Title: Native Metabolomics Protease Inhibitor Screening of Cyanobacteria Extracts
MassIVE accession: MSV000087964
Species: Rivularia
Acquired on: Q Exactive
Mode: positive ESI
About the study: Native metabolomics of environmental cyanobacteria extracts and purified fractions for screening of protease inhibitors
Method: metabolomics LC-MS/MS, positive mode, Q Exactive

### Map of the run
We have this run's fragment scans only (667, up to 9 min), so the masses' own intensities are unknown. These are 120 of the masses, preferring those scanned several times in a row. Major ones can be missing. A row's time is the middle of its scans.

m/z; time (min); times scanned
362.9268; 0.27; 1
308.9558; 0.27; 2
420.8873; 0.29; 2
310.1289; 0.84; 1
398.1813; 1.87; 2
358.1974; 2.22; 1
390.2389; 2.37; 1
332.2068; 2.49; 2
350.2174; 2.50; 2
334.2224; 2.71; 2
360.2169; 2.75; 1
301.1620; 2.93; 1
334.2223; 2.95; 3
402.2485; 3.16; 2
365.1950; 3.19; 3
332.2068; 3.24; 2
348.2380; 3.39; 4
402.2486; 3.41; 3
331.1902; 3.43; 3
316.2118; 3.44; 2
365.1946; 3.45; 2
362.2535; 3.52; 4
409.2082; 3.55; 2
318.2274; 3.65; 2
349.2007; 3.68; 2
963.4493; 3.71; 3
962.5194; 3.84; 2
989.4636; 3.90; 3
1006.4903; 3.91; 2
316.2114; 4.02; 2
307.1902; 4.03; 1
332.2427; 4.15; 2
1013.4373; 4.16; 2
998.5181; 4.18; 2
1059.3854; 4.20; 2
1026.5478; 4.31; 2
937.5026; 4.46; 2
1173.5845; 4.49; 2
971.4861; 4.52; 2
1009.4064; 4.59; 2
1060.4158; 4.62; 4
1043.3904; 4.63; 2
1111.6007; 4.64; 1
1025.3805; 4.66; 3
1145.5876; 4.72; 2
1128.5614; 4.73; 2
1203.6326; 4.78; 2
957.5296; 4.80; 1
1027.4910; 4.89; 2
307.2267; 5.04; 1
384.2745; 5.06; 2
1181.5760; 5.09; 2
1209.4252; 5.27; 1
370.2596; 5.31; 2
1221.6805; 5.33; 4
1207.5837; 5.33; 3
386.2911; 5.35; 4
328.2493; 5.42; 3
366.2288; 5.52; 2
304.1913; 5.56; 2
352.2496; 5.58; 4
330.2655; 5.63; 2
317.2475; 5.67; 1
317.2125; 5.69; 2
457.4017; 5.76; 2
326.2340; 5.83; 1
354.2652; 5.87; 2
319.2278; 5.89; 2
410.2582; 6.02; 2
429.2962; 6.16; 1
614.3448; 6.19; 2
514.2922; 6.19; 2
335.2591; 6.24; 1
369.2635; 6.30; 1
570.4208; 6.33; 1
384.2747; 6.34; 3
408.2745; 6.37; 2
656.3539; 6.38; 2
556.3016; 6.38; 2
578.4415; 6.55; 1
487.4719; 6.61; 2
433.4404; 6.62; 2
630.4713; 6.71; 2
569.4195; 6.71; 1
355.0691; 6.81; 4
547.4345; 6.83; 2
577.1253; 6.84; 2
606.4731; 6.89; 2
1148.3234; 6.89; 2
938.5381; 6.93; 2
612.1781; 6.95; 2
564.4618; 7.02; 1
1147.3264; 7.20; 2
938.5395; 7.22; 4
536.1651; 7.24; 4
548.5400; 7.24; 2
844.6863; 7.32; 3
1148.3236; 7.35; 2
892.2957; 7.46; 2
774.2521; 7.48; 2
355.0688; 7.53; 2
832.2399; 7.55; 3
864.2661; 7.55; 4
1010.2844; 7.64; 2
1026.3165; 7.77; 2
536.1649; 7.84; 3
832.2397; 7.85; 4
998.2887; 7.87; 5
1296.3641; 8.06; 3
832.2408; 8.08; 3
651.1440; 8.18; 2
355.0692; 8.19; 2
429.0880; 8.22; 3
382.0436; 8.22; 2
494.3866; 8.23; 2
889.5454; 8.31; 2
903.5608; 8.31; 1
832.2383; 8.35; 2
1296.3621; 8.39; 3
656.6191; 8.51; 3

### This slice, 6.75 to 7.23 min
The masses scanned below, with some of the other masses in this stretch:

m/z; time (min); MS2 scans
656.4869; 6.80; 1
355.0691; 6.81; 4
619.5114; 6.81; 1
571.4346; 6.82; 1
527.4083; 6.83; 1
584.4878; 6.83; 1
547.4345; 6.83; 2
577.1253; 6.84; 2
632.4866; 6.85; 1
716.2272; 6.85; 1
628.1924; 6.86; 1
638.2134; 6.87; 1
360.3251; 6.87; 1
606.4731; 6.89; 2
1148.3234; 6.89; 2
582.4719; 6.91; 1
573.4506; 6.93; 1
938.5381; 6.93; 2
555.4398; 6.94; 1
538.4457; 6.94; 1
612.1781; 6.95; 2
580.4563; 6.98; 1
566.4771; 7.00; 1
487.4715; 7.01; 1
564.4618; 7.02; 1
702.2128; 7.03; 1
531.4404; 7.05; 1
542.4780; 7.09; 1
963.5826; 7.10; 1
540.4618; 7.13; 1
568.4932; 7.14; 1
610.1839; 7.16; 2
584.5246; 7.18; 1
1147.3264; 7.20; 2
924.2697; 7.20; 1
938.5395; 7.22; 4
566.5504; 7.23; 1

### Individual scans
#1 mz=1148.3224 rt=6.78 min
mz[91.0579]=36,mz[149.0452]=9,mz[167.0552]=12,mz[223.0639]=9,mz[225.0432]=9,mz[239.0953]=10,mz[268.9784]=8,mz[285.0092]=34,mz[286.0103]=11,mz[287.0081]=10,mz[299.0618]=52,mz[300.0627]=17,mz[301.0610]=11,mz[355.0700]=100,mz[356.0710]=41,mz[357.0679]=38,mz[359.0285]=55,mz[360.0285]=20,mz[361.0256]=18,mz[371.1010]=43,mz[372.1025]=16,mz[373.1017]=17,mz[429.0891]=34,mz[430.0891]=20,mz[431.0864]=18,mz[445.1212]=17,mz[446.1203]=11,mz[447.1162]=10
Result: Reads as siloxane background ion. Estimated probability 0.95.

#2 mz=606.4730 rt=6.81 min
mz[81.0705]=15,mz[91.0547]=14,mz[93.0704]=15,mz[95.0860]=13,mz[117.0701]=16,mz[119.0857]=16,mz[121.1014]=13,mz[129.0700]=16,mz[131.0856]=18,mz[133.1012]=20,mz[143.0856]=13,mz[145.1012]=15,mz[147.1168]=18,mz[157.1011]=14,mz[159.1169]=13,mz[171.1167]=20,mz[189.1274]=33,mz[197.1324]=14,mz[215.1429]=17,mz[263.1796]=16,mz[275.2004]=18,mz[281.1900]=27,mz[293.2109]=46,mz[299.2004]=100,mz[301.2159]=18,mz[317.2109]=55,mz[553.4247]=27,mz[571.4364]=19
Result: C36H64NO6+; most likely C36H60O6 as [M+NH4]+. No structure assigned. Estimated probability 0.94.
Fragment ions:
81.0705 = C6H9+
91.0547 = C7H7+
93.0704 = C7H9+
95.0860 = C7H11+
117.0701 = C9H9+
119.0857 = C9H11+
121.1014 = C9H13+
129.0700 = C10H9+
131.0856 = C10H11+
133.1012 = C10H13+
143.0856 = C11H11+
145.1012 = C11H13+
147.1168 = C11H15+
157.1011 = C12H13+
159.1169 = C12H15+
171.1167 = C13H15+
189.1274 = C13H17O+
197.1324 = C15H17+
215.1429 = C15H19O+
263.1796 = C20H23+
275.2004 = C18H27O2+
281.1900 = C20H25O+
293.2109 = C18H29O3+
299.2004 = C20H27O2+
301.2159 = C20H29O2+
317.2109 = C20H29O3+
553.4247 = C36H57O4+ loss of 2 H2O + NH3
571.4364 = C36H59O5+ loss of H2O + NH3

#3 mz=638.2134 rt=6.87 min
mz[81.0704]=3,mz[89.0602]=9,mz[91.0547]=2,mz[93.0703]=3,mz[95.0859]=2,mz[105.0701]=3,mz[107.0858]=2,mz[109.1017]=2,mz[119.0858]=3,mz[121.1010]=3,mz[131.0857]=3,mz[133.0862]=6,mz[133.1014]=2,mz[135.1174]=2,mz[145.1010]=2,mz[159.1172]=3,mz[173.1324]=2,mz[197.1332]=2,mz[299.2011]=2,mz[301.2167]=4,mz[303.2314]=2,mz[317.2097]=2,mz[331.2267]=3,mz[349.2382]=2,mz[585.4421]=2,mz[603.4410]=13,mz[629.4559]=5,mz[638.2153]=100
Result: Fragments with one fitting formula: 173.1324 C13H17+, 159.1172 C12H15+, 145.1010 C11H13+, 135.1174 C10H15+, 133.1014 C10H13+, 133.0862 C6H13O3+, 131.0857 C10H11+, 121.1010 C9H13+, 119.0858 C9H11+, 109.1017 C8H13+, 107.0858 C8H11+, 105.0701 C8H9+, 95.0859 C7H11+, 93.0703 C7H9+, 91.0547 C7H7+, 89.0602 C4H9O2+, 81.0704 C6H9+.

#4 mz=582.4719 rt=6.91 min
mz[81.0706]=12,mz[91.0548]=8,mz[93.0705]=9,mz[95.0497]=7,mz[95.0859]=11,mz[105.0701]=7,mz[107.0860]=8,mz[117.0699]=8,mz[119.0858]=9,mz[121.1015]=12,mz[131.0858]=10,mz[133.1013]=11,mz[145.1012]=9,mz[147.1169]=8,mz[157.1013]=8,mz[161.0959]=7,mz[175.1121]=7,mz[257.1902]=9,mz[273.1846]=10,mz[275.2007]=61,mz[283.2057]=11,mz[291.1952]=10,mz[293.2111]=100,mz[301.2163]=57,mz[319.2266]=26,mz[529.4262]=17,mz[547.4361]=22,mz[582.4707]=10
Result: Losses from the precursor: H2O + NH3 to 547.4361. Candidate ion formulas, none certain: C34H64NO6+, score 0.84. Top candidate: [M+NH4]+ of C34H60O6. If C34H64NO6+: assigned ions: 547.4361 C34H59O5+, 529.4262 C34H57O4+, 319.2266 C20H31O3+, 301.2163 C20H29O2+, 293.2111 C18H29O3+, 291.1952 C18H27O3+, 283.2057 C20H27O+, 275.2007 C18H27O2+, 273.1846 C18H25O2+, 257.1902 C18H25O+, 175.1121 C12H15O+, 161.0959 C11H13O+, 157.1013 C12H13+, 147.1169 C11H15+, 145.1012 C11H13+, 133.1013 C10H13+, 131.0858 C10H11+, 121.1015 C9H13+, 119.0858 C9H11+, 117.0699 C9H9+, 107.0860 C8H11+, 105.0701 C8H9+, 95.0859 C7H11+, 95.0497 C6H7O+, 93.0705 C7H9+, 91.0548 C7H7+, 81.0706 C6H9+.

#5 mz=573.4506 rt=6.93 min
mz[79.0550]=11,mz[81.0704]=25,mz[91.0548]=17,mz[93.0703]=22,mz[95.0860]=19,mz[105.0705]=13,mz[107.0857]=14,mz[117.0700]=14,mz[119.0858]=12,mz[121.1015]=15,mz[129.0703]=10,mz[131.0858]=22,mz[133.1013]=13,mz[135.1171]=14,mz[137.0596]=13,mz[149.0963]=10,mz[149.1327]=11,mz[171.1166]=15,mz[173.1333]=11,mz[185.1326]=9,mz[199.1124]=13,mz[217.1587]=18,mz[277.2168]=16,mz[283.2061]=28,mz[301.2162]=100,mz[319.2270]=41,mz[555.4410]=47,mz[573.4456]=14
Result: Formula only (level 4): ion C36H61O5+; adduct uncertain.
Fragment ions:
79.0550 = C6H7+
81.0704 = C6H9+
91.0548 = C7H7+
93.0703 = C7H9+
95.0860 = C7H11+
105.0705 = C8H9+
107.0857 = C8H11+
117.0700 = C9H9+
119.0858 = C9H11+
121.1015 = C9H13+
129.0703 = C10H9+
131.0858 = C10H11+
133.1013 = C10H13+
135.1171 = C10H15+
137.0596 = C8H9O2+
149.0963 = C10H13O+
149.1327 = C11H17+
171.1166 = C13H15+
173.1333 = C13H17+
185.1326 = C14H17+
199.1124 = C14H15O+
217.1587 = C15H21O+
277.2168 = C18H29O2+
283.2061 = C20H27O+
301.2162 = C20H29O2+
319.2270 = C20H31O3+
555.4410 = C36H59O4+ loss of H2O
573.4456 = C36H61O5+ precursor

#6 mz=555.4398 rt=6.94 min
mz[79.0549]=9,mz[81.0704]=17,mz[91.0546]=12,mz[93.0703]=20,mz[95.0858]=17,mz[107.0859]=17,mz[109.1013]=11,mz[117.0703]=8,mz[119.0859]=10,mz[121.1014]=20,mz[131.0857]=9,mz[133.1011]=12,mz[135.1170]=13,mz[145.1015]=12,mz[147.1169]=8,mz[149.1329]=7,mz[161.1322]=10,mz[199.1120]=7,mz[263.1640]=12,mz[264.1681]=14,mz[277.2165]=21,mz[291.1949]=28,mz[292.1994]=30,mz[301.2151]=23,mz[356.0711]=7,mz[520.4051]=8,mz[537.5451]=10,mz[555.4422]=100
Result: Fragments with one fitting formula: 161.1322 C12H17+, 149.1329 C11H17+, 147.1169 C11H15+, 145.1015 C11H13+, 135.1170 C10H15+, 133.1011 C10H13+, 131.0857 C10H11+, 121.1014 C9H13+, 119.0859 C9H11+, 117.0703 C9H9+, 109.1013 C8H13+, 107.0859 C8H11+, 95.0858 C7H11+, 93.0703 C7H9+, 91.0546 C7H7+, 81.0704 C6H9+, 79.0549 C6H7+.

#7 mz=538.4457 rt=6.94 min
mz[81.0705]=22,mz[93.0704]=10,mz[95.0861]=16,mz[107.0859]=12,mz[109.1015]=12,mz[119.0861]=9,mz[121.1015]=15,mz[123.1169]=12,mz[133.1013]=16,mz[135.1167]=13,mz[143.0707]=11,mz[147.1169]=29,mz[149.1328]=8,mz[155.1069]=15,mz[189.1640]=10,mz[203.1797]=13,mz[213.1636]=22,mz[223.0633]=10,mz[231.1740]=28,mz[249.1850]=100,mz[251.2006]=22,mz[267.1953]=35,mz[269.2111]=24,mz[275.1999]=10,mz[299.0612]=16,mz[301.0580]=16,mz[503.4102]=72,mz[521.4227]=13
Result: Best ion formula, uncertain: C32H60NO5+. Estimated probability 0.59.
Fragment ions:
81.0705 = C6H9+
93.0704 = C7H9+
95.0861 = C7H11+
107.0859 = C8H11+
109.1015 = C8H13+
119.0861 = C9H11+
121.1015 = C9H13+
123.1169 = C9H15+
133.1013 = C10H13+
135.1167 = C10H15+
143.0707 = C7H11O3+
147.1169 = C11H15+
149.1328 = C11H17+
155.1069 = C9H15O2+
189.1640 = C14H21+
203.1797 = C15H23+
213.1636 = C16H21+
231.1740 = C16H23O+
249.1850 = C16H25O2+
251.2006 = C16H27O2+
267.1953 = C16H27O3+
269.2111 = C16H29O3+
275.1999 = C18H27O2+
503.4102 = C32H55O4+ loss of H2O + NH3
521.4227 = C32H57O5+ loss of NH3

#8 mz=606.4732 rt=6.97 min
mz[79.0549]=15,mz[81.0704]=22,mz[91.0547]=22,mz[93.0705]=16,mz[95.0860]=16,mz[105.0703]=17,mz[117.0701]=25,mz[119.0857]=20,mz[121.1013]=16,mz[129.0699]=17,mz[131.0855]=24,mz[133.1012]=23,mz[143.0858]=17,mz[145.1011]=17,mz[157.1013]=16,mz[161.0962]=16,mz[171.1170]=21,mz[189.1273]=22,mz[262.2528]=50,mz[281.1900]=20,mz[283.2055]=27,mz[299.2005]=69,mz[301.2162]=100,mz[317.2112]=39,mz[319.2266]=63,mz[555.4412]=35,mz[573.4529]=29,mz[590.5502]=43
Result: The ion is C36H64NO6+. Estimated probability 0.97.
Fragment ions:
79.0549 = C6H7+
81.0704 = C6H9+
91.0547 = C7H7+
93.0705 = C7H9+
95.0860 = C7H11+
105.0703 = C8H9+
117.0701 = C9H9+
119.0857 = C9H11+
121.1013 = C9H13+
129.0699 = C10H9+
131.0855 = C10H11+
133.1012 = C10H13+
143.0858 = C11H11+
145.1011 = C11H13+
157.1013 = C12H13+
161.0962 = C11H13O+
171.1170 = C13H15+
189.1273 = C13H17O+
262.2528 = C18H32N+
281.1900 = C20H25O+
283.2055 = C20H27O+
299.2005 = C20H27O2+
301.2162 = C20H29O2+
317.2112 = C20H29O3+
319.2266 = C20H31O3+

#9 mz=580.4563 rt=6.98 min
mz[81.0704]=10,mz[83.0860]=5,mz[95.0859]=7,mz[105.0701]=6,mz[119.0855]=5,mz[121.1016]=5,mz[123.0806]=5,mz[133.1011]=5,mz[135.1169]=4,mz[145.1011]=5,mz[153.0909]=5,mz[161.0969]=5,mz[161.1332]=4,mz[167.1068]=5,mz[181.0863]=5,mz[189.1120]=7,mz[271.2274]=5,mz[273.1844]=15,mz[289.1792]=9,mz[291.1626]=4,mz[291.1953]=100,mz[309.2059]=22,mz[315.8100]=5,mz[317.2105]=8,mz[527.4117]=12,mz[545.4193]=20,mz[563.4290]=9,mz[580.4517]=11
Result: Best ion formula, uncertain: C34H62NO6+. Estimated probability 0.83.
Fragment ions:
81.0704 = C6H9+
83.0860 = C6H11+
95.0859 = C7H11+
105.0701 = C8H9+
119.0855 = C9H11+
121.1016 = C9H13+
123.0806 = C8H11O+
133.1011 = C10H13+
135.1169 = C10H15+
145.1011 = C11H13+
153.0909 = C9H13O2+
161.0969 = C11H13O+
161.1332 = C12H17+
167.1068 = C10H15O2+
181.0863 = C10H13O3+
189.1120 = C9H17O4+
271.2274 = C16H31O3+
273.1844 = C18H25O2+
289.1792 = C18H25O3+
291.1953 = C18H27O3+
309.2059 = C18H29O4+
317.2105 = C20H29O3+
527.4117 = C34H55O4+ loss of 2 H2O + NH3
545.4193 = C34H57O5+ loss of H2O + NH3
563.4290 = C34H59O6+ loss of NH3
580.4517 = C34H62NO6+ precursor

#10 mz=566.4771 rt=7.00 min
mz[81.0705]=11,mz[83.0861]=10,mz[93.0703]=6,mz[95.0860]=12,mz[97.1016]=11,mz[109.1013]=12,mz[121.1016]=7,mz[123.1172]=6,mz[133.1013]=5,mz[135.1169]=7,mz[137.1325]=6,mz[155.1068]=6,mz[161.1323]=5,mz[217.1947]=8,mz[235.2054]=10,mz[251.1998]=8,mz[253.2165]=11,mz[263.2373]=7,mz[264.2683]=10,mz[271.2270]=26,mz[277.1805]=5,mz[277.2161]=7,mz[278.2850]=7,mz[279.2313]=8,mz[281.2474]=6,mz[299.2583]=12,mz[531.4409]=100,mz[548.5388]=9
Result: Best ion formula, uncertain: C34H64NO5+. Estimated probability 0.59.
Fragment ions:
81.0705 = C6H9+
83.0861 = C6H11+
93.0703 = C7H9+
95.0860 = C7H11+
97.1016 = C7H13+
109.1013 = C8H13+
121.1016 = C9H13+
123.1172 = C9H15+
133.1013 = C10H13+
135.1169 = C10H15+
137.1325 = C10H17+
155.1068 = C9H15O2+
161.1323 = C12H17+
217.1947 = C16H25+
235.2054 = C16H27O+
251.1998 = C16H27O2+
253.2165 = C16H29O2+
263.2373 = C18H31O+
264.2683 = C18H34N+
271.2270 = C16H31O3+
277.1805 = C17H25O3+
277.2161 = C18H29O2+
278.2850 = C19H36N+
279.2313 = C18H31O2+
281.2474 = C18H33O2+
299.2583 = C18H35O3+
531.4409 = C34H59O4+ loss of H2O + NH3

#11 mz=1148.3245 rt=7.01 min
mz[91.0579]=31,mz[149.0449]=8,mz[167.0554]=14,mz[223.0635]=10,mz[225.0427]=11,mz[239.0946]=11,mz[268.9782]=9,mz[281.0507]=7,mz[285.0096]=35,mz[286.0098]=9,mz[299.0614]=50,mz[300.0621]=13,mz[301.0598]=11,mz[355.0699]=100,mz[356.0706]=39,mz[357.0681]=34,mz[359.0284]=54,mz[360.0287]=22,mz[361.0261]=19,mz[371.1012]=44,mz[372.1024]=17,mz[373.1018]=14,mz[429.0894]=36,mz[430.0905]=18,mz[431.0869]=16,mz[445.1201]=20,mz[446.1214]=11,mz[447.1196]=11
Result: Reads as siloxane background ion. Estimated probability 0.95.

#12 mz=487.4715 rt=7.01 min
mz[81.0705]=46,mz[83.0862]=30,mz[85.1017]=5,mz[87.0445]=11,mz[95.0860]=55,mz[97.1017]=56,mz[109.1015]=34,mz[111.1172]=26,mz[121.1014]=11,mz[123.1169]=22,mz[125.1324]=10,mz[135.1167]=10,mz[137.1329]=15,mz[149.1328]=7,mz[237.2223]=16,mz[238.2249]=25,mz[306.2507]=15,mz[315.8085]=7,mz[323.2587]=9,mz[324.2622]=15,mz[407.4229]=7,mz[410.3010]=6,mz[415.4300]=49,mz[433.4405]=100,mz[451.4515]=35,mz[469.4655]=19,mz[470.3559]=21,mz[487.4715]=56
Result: C30H63O4+; most likely C30H62O4 as [M+H]+. No structure assigned. Estimated probability 0.95. Class: Fatty Acyls.
Chance of each structure for C30H62O4 [M+H]+:
triacontane-1,3,27,29-tetrol, CC(O)CC(O)CCCCCCCCCCCCCCCCCCCCCCCC(O)CCO, p=26%
other, p=74%
Fragment ions:
81.0705 = C6H9+
83.0862 = C6H11+
85.1017 = C6H13+
87.0445 = C4H7O2+
95.0860 = C7H11+
97.1017 = C7H13+
109.1015 = C8H13+
111.1172 = C8H15+
121.1014 = C9H13+
123.1169 = C9H15+
125.1324 = C9H17+
135.1167 = C10H15+
137.1329 = C10H17+
149.1328 = C11H17+
237.2223 = C16H29O+
415.4300 = C30H55+
433.4405 = C30H57O+ loss of 3 H2O
451.4515 = C30H59O2+ loss of 2 H2O
487.4715 = C30H63O4+ precursor

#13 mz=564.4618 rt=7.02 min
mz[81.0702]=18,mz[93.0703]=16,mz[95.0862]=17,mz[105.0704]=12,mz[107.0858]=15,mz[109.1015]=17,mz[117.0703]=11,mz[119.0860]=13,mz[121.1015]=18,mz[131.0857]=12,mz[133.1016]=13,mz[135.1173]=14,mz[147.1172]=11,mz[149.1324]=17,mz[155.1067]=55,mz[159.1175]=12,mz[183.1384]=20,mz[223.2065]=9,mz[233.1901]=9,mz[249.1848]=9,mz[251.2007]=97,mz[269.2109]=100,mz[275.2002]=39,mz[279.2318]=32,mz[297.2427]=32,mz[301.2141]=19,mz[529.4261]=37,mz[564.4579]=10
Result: Best ion formula, uncertain: C32H63NNaO5+. This ion alone may not settle the call. Estimated probability 0.51.
Fragment ions:
81.0702 = C6H9+
93.0703 = C7H9+
95.0862 = C7H11+
105.0704 = C8H9+
107.0858 = C8H11+
109.1015 = C8H13+
117.0703 = C9H9+
119.0860 = C9H11+
121.1015 = C9H13+
131.0857 = C10H11+
133.1016 = C10H13+
135.1173 = C10H15+
147.1172 = C11H15+
149.1324 = C11H17+
155.1067 = C9H15O2+
159.1175 = C12H15+
183.1384 = C11H19O2+
223.2065 = C15H27O+
233.1901 = C16H25O+
249.1848 = C16H25O2+
251.2007 = C16H27O2+
269.2109 = C16H29O3+
275.2002 = C18H27O2+
279.2318 = C18H31O2+
297.2427 = C18H33O3+
564.4579 = C32H63NNaO5+ precursor

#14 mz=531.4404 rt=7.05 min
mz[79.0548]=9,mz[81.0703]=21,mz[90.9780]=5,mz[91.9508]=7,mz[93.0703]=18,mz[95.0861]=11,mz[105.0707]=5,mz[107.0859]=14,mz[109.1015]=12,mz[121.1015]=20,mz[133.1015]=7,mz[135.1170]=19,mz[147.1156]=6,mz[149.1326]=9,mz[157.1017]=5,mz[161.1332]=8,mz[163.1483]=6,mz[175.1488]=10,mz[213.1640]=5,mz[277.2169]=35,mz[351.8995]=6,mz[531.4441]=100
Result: Best ion formula, uncertain: C34H59O4+. Estimated probability 0.85.
Fragment ions:
79.0548 = C6H7+
81.0703 = C6H9+
93.0703 = C7H9+
95.0861 = C7H11+
105.0707 = C8H9+
107.0859 = C8H11+
109.1015 = C8H13+
121.1015 = C9H13+
133.1015 = C10H13+
135.1170 = C10H15+
149.1326 = C11H17+
157.1017 = C12H13+
161.1332 = C12H17+
163.1483 = C12H19+
175.1488 = C13H19+
213.1640 = C16H21+
277.2169 = C18H29O2+
531.4441 = C34H59O4+ precursor

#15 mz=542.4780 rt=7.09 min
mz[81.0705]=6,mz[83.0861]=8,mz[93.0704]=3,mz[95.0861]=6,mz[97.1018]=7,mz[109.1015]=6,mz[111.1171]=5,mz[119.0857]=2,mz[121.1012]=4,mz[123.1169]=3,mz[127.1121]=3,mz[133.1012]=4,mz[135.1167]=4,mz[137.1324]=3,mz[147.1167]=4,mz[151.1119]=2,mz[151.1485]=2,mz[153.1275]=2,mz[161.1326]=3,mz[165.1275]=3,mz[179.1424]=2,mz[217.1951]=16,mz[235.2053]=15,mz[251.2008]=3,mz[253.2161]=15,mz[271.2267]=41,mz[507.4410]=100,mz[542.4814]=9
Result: C32H64NO5+; most likely C32H60O5 as [M+NH4]+. No structure assigned. Estimated probability 0.98.
Fragment ions:
81.0705 = C6H9+
83.0861 = C6H11+
95.0861 = C7H11+
97.1018 = C7H13+
109.1015 = C8H13+
111.1171 = C8H15+
121.1012 = C9H13+
133.1012 = C10H13+
147.1167 = C11H15+
217.1951 = C16H25+
235.2053 = C16H27O+
253.2161 = C16H29O2+
271.2267 = C16H31O3+
507.4410 = C32H59O4+ loss of H2O + NH3
542.4814 = C32H64NO5+ precursor

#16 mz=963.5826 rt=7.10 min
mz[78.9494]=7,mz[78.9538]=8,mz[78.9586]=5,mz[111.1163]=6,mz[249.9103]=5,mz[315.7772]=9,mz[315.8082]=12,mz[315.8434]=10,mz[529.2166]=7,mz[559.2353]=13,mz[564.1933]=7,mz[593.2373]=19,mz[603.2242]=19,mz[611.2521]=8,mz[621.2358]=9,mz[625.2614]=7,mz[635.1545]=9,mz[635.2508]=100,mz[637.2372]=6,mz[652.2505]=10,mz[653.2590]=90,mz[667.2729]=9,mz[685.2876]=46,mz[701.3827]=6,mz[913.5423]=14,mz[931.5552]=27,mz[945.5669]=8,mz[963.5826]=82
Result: Losses from the precursor: CH4O to 931.5552. Fragments with one fitting formula: 111.1163 C8H15+.

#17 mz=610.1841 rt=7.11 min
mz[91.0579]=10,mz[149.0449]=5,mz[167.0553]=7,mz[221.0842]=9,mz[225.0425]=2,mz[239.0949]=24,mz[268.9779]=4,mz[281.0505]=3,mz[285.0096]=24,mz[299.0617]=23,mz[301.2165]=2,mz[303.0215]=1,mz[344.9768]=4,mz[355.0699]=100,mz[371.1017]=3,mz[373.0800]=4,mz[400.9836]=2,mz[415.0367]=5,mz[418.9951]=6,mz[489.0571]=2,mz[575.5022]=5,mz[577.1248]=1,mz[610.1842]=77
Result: Reads as siloxane background ion. Estimated probability 0.95.

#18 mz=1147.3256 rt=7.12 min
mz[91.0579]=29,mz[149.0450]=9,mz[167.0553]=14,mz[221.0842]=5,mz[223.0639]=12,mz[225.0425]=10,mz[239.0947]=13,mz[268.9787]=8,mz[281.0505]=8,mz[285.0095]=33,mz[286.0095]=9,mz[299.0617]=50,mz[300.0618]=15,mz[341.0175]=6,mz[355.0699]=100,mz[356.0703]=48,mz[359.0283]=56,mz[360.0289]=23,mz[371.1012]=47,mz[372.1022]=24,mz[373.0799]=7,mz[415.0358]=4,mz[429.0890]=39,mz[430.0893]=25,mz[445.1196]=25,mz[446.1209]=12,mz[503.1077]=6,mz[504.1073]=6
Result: Reads as siloxane background ion. Estimated probability 0.95.

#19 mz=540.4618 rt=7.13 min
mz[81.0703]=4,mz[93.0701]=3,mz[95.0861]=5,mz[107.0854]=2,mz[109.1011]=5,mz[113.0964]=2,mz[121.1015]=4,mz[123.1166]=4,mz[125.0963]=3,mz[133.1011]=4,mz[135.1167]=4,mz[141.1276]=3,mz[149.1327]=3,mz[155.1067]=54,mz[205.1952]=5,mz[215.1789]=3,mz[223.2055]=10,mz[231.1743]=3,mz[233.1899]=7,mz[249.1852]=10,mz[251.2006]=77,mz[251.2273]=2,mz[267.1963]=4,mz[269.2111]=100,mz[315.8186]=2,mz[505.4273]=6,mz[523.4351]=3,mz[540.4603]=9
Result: Best ion formula, uncertain: C32H62NO5+. Estimated probability 0.53.
Fragment ions:
95.0861 = C7H11+
109.1011 = C8H13+
121.1015 = C9H13+
123.1166 = C9H15+
133.1011 = C10H13+
155.1067 = C9H15O2+
205.1952 = C15H25+
223.2055 = C15H27O+
233.1899 = C16H25O+
249.1852 = C16H25O2+
251.2006 = C16H27O2+
269.2111 = C16H29O3+
505.4273 = C32H57O4+ loss of H2O + NH3
540.4603 = C32H62NO5+ precursor

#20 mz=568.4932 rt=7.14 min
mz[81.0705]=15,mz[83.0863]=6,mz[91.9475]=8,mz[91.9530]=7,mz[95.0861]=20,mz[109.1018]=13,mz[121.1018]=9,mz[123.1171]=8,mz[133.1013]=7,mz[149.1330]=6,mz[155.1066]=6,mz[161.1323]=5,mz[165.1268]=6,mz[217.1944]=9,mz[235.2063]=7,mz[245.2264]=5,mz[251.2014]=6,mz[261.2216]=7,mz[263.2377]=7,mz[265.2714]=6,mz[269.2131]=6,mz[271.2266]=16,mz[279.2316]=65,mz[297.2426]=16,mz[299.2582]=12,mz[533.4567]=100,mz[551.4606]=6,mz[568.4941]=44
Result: C34H66NO5+; most likely C34H62O5 as [M+NH4]+. No structure assigned. Estimated probability 0.99. Class: Glycerolipids.
Fragment ions:
81.0705 = C6H9+
83.0863 = C6H11+
95.0861 = C7H11+
109.1018 = C8H13+
121.1018 = C9H13+
123.1171 = C9H15+
133.1013 = C10H13+
149.1330 = C11H17+
155.1066 = C9H15O2+
161.1323 = C12H17+
165.1268 = C11H17O+
217.1944 = C16H25+
235.2063 = C16H27O+
245.2264 = C18H29+
251.2014 = C16H27O2+
261.2216 = C18H29O+
263.2377 = C18H31O+
271.2266 = C16H31O3+
279.2316 = C18H31O2+
297.2426 = C18H33O3+
299.2582 = C18H35O3+
533.4567 = C34H61O4+ loss of H2O + NH3
568.4941 = C34H66NO5+ precursor

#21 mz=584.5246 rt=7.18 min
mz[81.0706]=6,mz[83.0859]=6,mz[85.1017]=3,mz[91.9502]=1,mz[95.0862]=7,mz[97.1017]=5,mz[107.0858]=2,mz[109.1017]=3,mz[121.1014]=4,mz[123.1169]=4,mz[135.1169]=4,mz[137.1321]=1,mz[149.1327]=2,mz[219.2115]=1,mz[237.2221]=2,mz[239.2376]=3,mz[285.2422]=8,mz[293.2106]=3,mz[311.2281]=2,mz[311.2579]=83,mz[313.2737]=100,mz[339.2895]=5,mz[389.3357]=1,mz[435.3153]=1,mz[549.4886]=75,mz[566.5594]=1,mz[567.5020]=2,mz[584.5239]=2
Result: Lipid: DG 16:0_16:1 (C35H66O5, [M+NH4]+). Double-bond positions are not determined.
Fragment ions:
81.0706 = C6H9+
83.0859 = C6H11+
95.0862 = C7H11+
97.1017 = C7H13+
285.2422 = C17H33O3+
311.2579 = C19H35O3+
313.2737 = C19H37O3+
339.2895 = C21H39O3+
549.4886 = C35H65O4+ loss of H2O + NH3
584.5239 = C35H70NO5+ precursor

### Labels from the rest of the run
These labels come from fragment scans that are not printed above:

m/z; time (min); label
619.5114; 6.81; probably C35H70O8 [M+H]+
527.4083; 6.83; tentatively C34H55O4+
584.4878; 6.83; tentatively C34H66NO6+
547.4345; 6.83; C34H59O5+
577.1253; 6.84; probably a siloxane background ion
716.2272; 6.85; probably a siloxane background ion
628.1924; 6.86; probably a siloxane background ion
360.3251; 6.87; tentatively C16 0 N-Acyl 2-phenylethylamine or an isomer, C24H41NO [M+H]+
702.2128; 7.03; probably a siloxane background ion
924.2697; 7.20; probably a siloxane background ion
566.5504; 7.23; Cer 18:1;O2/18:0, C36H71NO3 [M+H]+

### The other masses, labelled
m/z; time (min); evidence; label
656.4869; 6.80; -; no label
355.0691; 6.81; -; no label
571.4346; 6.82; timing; probably [M+H-H2O]+ of the molecule that gives 606.4731 (C36H60O6)
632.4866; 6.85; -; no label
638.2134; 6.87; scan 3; no label
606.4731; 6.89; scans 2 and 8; probably C36H60O6 [M+NH4]+
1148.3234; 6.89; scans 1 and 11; probably a siloxane background ion
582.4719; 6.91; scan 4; no label
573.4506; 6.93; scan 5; C36H61O5+
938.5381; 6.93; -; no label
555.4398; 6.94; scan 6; no label
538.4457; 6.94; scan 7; tentatively C32H60NO5+
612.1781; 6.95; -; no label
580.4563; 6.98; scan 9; tentatively C34H62NO6+
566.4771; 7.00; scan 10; tentatively C34H64NO5+
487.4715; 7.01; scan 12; probably C30H62O4 [M+H]+
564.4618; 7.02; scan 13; tentatively C32H63NNaO5+
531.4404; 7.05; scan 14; tentatively C34H59O4+
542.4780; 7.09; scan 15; probably C32H60O5 [M+NH4]+
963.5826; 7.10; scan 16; no label
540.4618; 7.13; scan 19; tentatively C32H62NO5+
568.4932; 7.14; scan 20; probably C34H62O5 [M+NH4]+
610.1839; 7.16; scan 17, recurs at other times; probably a siloxane background ion (perhaps background, or a peak's tail)
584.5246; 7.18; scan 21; DG 16:0_16:1, C35H66O5 [M+NH4]+
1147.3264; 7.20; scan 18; probably a siloxane background ion
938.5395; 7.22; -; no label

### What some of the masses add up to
- At 6.89 min, 2 masses probably come from one molecule, C36H60O6: 606.4731 [M+NH4]+ and 571.4346 [M+H-H2O]+.